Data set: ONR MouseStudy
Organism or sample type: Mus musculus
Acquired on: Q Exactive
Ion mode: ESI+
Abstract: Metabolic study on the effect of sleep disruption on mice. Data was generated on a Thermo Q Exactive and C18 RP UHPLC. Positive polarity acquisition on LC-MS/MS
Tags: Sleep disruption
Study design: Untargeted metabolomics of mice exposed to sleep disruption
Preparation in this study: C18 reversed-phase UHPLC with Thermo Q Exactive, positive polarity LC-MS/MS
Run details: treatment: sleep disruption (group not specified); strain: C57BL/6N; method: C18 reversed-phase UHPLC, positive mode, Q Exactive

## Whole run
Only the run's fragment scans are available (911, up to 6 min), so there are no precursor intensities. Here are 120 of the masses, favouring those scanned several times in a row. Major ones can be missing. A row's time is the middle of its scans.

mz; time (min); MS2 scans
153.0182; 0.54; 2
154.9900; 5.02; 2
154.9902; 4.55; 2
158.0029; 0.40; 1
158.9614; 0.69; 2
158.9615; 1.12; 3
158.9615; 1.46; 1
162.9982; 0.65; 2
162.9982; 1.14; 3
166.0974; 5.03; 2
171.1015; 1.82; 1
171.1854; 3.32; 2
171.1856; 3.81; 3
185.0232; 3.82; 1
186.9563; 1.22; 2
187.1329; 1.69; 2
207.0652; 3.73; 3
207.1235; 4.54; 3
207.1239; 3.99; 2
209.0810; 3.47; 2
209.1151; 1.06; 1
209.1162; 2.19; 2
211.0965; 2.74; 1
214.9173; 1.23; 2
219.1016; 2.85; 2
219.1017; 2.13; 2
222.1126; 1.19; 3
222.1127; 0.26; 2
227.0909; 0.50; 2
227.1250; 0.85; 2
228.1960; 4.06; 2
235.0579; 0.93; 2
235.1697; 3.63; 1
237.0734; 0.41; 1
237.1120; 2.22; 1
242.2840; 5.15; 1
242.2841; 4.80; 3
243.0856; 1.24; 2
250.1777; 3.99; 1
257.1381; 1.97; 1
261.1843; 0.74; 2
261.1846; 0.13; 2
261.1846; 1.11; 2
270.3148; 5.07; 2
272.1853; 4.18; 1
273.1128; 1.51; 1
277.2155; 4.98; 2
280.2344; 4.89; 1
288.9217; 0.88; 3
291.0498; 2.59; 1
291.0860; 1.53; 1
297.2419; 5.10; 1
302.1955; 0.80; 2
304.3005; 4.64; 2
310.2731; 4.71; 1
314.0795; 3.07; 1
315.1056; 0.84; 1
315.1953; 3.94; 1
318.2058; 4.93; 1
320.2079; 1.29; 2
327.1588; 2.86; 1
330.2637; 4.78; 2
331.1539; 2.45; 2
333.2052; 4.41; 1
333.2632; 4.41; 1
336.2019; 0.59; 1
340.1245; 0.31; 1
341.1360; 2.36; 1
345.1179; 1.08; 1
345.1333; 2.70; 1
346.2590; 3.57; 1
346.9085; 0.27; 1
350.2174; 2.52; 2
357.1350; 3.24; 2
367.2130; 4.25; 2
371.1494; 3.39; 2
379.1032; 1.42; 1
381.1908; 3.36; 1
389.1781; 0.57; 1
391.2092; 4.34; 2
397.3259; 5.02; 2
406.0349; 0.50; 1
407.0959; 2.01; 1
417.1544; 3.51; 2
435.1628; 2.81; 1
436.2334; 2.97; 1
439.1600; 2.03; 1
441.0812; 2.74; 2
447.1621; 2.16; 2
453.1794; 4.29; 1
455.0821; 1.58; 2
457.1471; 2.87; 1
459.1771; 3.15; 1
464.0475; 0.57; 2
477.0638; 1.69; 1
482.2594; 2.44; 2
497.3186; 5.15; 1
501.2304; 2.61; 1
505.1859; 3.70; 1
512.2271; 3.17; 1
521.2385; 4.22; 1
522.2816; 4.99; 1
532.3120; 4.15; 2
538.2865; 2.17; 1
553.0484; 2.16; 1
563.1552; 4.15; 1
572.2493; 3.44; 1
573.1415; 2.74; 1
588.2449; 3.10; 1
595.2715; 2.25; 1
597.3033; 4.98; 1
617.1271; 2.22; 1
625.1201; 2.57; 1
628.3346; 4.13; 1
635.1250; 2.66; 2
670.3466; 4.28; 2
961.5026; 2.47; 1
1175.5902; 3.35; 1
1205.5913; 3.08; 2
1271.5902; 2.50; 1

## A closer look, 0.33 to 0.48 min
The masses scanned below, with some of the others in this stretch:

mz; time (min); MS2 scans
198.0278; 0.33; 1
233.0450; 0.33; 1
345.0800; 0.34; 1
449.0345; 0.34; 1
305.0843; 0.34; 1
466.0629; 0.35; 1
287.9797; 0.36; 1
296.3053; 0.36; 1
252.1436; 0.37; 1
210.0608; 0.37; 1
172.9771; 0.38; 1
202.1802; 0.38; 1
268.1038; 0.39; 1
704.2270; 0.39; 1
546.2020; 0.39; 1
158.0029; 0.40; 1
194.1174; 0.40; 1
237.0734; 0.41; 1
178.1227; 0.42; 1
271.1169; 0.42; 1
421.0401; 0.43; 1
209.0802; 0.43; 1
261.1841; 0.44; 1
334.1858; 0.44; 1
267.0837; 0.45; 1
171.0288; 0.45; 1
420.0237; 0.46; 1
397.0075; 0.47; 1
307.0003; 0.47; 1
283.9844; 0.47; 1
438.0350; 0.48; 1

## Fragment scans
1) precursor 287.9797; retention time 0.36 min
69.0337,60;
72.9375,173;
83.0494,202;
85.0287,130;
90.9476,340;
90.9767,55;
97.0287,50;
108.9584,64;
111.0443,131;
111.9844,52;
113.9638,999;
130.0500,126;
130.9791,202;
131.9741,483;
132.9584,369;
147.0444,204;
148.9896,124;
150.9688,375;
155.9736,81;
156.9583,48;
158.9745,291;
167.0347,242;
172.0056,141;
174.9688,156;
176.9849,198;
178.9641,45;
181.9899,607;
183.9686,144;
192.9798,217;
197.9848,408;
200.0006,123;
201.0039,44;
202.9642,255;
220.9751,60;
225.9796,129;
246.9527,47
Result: Likely inorganic or metal-containing ion. Confidence 0.80.

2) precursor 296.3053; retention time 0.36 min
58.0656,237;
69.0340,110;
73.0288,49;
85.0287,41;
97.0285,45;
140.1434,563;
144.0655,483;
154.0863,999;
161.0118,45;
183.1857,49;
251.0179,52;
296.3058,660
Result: Fragments with one fitting formula: 140.1434 C9H18N+, 69.0340 C4H5O+, 58.0656 C3H8N+.

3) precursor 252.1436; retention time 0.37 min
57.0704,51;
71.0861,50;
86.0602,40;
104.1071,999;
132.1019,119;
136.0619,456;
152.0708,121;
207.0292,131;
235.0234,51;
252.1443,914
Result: Fragments with one fitting formula: 104.1071 C5H14NO+, 71.0861 C5H11+, 57.0704 C4H9+.

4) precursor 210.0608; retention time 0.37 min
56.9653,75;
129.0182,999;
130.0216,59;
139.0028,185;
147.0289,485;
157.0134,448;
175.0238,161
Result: [M+NH4]+ of Citric acid (C6H8O7); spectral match. O=C(O)CC(O)(CC(=O)O)C(=O)O. Belongs to Organic acids and derivatives / Carboxylic acids and derivatives.
Peak assignments: 129.0182 C5H5O4+; 147.0289 C5H7O5+; 157.0134 C6H5O5+; 175.0238 C6H7O6+

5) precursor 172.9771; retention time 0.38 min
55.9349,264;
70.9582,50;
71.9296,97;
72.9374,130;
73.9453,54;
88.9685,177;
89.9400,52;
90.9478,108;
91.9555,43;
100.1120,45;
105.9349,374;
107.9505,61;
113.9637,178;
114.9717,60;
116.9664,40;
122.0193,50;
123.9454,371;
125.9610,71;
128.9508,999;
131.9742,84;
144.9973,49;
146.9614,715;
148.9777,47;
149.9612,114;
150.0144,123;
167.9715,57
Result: Likely inorganic or metal-containing ion. Confidence 0.80.

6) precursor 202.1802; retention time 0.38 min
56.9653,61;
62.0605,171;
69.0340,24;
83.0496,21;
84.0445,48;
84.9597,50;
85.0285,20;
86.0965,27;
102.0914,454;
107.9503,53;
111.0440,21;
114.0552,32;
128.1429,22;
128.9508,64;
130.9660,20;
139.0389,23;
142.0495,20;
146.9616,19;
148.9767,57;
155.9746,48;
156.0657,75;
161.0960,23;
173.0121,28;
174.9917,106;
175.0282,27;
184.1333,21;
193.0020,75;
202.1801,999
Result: C11H24NO2+; most likely C11H23NO2 as [M+H]+. No structure assigned. Confidence 0.81.
Peak assignments: 62.0605 C2H8NO+; 69.0340 C4H5O+; 83.0496 C5H7O+; 84.0445 C4H6NO+; 85.0285 C4H5O2+; 86.0965 C5H12N+; 102.0914 C5H12NO+; 128.1429 C8H18N+; 202.1801 C11H24NO2+ (precursor)
Possible structures for C11H23NO2 [M+H]+ (probability): 0.43 4-Hydroxy-1-(2-hydroxyethyl)-2,2,6,6-tetramethylpiperidine, CC1(C)CC(O)CC(C)(C)N1CCO; 0.57 something else

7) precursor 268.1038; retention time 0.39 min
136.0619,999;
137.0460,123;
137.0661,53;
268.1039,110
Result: [M+H]+ of C10H13N5O4: Adenosine, Nc1ncnc2c1ncn2C1OC(CO)C(O)C1O. Confidence 0.92. Likely class: Purine nucleosides.
Peak assignments: 136.0619 C5H6N5+ protonated adenine; 137.0460 C5H5N4O+; 268.1039 C10H14N5O4+ (precursor)
Possible structures for C10H13N5O4 [M+H]+ (probability): 0.92 Adenosine, Nc1ncnc2c1ncn2C1OC(CO)C(O)C1O; 0.08 something else

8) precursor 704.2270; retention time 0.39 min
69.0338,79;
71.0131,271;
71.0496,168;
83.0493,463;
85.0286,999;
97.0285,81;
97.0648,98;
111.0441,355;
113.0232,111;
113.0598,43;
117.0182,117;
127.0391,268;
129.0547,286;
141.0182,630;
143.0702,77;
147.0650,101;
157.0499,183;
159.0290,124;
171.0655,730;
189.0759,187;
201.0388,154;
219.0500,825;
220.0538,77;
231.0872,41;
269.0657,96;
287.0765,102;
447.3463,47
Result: Composition C26H42NO21+; not identified further. Confidence 0.99. Likely class: Organooxygen compounds.
Peak assignments: 69.0338 C4H5O+; 71.0131 C3H3O2+; 71.0496 C4H7O+; 83.0493 C5H7O+; 85.0286 C4H5O2+; 97.0285 C5H5O2+; 97.0648 C6H9O+; 111.0441 C6H7O2+; 113.0232 C5H5O3+; 113.0598 C6H9O2+; 117.0182 C4H5O4+; 127.0391 C6H7O3+; 129.0547 C6H9O3+; 141.0182 C6H5O4+; 143.0702 C7H11O3+; 147.0650 C6H11O4+; 157.0499 C7H9O4+; 159.0290 C6H7O5+; 171.0655 C8H11O4+; 189.0759 C8H13O5+; 201.0388 C8H9O6+; 219.0500 C8H11O7+; 231.0872 C10H15O6+; 269.0657 C12H13O7+; 287.0765 C12H15O8+

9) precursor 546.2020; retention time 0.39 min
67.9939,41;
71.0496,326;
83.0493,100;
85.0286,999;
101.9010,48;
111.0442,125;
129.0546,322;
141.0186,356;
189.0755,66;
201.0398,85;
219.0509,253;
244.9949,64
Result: C20H36NO16+; most likely C20H32O16 as [M+NH4]+. No structure assigned. Confidence 0.99. Likely class: Organooxygen compounds.
Peak assignments: 71.0496 C4H7O+; 83.0493 C5H7O+; 85.0286 C4H5O2+; 111.0442 C6H7O2+; 129.0546 C6H9O3+; 141.0186 C6H5O4+; 189.0755 C8H13O5+; 201.0398 C8H9O6+; 219.0509 C8H11O7+

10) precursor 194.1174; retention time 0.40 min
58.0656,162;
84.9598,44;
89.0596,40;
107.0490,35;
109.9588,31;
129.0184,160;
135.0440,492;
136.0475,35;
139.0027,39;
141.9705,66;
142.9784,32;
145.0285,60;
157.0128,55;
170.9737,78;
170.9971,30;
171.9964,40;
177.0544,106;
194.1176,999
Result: C11H16NO2+; most likely C11H15NO2 as [M+H]+. No structure assigned. Confidence 0.86.
Peak assignments: 58.0656 C3H8N+; 107.0490 C7H7O+; 135.0440 C8H7O2+; 194.1176 C11H16NO2+ (precursor)

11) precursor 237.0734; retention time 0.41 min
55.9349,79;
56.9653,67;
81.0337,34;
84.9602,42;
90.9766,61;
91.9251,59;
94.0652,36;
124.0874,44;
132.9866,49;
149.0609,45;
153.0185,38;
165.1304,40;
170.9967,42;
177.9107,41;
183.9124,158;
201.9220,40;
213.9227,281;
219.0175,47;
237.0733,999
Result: Likely inorganic or metal-containing ion. This scan alone may not settle the call. Confidence 0.78.

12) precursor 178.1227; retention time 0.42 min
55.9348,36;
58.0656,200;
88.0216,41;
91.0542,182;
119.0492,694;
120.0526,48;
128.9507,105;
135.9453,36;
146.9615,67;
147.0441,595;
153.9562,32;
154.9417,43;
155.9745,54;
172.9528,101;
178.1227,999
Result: [M]+ of C11H16NO, probably trimethyl(phenacyl)azanium, C[N+](C)(C)CC(=O)c1ccccc1. This scan alone may not settle the call. Confidence 0.72.
Peak assignments: 58.0656 C3H8N+ dimethyliminium; 91.0542 C7H7+; 119.0492 C8H7O+ (piece *CC(=O)c1ccccc1); 178.1227 C11H16NO+ (precursor)
Possible structures for C11H16NO [M]+ (probability): 0.72 trimethyl(phenacyl)azanium, C[N+](C)(C)CC(=O)c1ccccc1; 0.28 something else

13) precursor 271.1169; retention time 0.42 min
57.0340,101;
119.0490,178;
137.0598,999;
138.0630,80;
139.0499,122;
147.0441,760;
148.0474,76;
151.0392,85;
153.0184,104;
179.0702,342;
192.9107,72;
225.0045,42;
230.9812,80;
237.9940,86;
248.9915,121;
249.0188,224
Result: Ion formula probably C13H19O6+. Confidence 0.83.
Peak assignments: 57.0340 C3H5O+; 119.0490 C8H7O+; 137.0598 C8H9O2+; 147.0441 C9H7O2+; 151.0392 C8H7O3+; 153.0184 C7H5O4+; 179.0702 C10H11O3+

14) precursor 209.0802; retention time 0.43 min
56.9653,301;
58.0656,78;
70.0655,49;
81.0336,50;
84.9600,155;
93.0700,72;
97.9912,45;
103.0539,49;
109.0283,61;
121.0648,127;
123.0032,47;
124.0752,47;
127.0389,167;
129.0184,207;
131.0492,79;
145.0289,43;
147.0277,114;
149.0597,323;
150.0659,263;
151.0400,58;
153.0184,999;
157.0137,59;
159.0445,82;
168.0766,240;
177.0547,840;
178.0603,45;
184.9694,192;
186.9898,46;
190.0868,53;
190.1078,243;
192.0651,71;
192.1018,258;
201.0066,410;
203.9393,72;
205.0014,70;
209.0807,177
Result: Composition C11H13O4+; not identified further. Confidence 0.98.
Peak assignments: 81.0336 C5H5O+; 93.0700 C7H9+; 103.0539 C8H7+; 109.0283 C6H5O2+; 121.0648 C8H9O+; 127.0389 C6H7O3+; 129.0184 C5H5O4+; 131.0492 C9H7O+; 145.0289 C9H5O2+; 149.0597 C9H9O2+; 153.0184 C7H5O4+; 159.0445 C10H7O2+; 177.0547 C10H9O3+; 209.0807 C11H13O4+ (precursor)
Possible structures for C11H12O4 [M+H]+ (probability): 0.10 Methyl ferulate, COC(=O)C=Cc1ccc(O)c(OC)c1; 0.05 Sinapaldehyde, COc1cc(C=CC=O)cc(OC)c1O; 0.85 something else

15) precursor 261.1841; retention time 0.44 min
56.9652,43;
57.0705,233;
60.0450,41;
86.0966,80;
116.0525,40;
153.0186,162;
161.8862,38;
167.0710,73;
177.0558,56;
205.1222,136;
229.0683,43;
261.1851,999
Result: Mass differences fit C4H8 to 205.1222. Fragments with one fitting formula: 86.0966 C5H12N+, 60.0450 C2H6NO+, 57.0705 C4H9+.

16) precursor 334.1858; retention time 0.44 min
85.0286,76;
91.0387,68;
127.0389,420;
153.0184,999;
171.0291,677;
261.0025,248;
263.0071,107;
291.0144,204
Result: Ion formula probably C15H28NO7+. Confidence 0.51.
Peak assignments: 85.0286 C4H5O2+; 91.0387 C3H7O3+; 127.0389 C6H7O3+; 153.0184 C7H5O4+; 171.0291 C7H7O5+

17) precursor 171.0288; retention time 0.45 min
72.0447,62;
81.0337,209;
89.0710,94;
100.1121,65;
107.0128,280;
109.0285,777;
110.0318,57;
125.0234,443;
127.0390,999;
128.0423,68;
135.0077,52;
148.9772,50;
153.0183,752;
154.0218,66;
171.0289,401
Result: Gallic acid, C7H6O5, [M+H]+, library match (level 2). SMILES C(=O)(O)c1cc(O)c(O)c(O)c1 A positional isomer or stereoisomer could give the same spectrum. Class: Benzenoids / Benzene and substituted derivatives.
Peak assignments: 81.0337 C5H5O+; 109.0285 C6H5O2+; 125.0234 C6H5O3+; 127.0390 C6H7O3+; 153.0183 C7H5O4+; 171.0289 C7H7O5+ (precursor)

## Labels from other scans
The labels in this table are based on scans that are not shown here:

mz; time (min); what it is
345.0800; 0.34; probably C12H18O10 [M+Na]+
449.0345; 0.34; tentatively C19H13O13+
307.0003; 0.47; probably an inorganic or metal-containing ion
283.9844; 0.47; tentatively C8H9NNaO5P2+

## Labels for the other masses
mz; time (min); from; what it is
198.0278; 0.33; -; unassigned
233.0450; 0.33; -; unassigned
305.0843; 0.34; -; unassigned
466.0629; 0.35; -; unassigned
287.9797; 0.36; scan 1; probably an inorganic or metal-containing ion
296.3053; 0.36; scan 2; unassigned
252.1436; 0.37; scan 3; unassigned
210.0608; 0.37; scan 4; putatively Citric acid, C6H8O7 [M+NH4]+
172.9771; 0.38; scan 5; probably an inorganic or metal-containing ion
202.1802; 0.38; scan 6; probably C11H23NO2 [M+H]+
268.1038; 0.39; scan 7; Adenosine, C10H13N5O4 [M+H]+
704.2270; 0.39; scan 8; C26H42NO21+
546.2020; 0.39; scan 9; probably C20H32O16 [M+NH4]+
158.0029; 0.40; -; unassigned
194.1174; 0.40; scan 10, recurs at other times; probably C11H15NO2 [M+H]+ (perhaps background, or a peak's tail)
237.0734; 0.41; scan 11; probably an inorganic or metal-containing ion
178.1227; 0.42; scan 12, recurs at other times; likely trimethyl(phenacyl)azanium, C11H16NO [M]+ (perhaps background, or a peak's tail)
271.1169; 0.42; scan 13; tentatively C13H19O6+
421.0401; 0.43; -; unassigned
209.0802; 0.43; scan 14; C11H13O4+
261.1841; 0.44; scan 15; unassigned
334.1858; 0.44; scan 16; tentatively C15H28NO7+
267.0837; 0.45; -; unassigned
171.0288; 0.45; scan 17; putatively Gallic acid, C7H6O5 [M+H]+
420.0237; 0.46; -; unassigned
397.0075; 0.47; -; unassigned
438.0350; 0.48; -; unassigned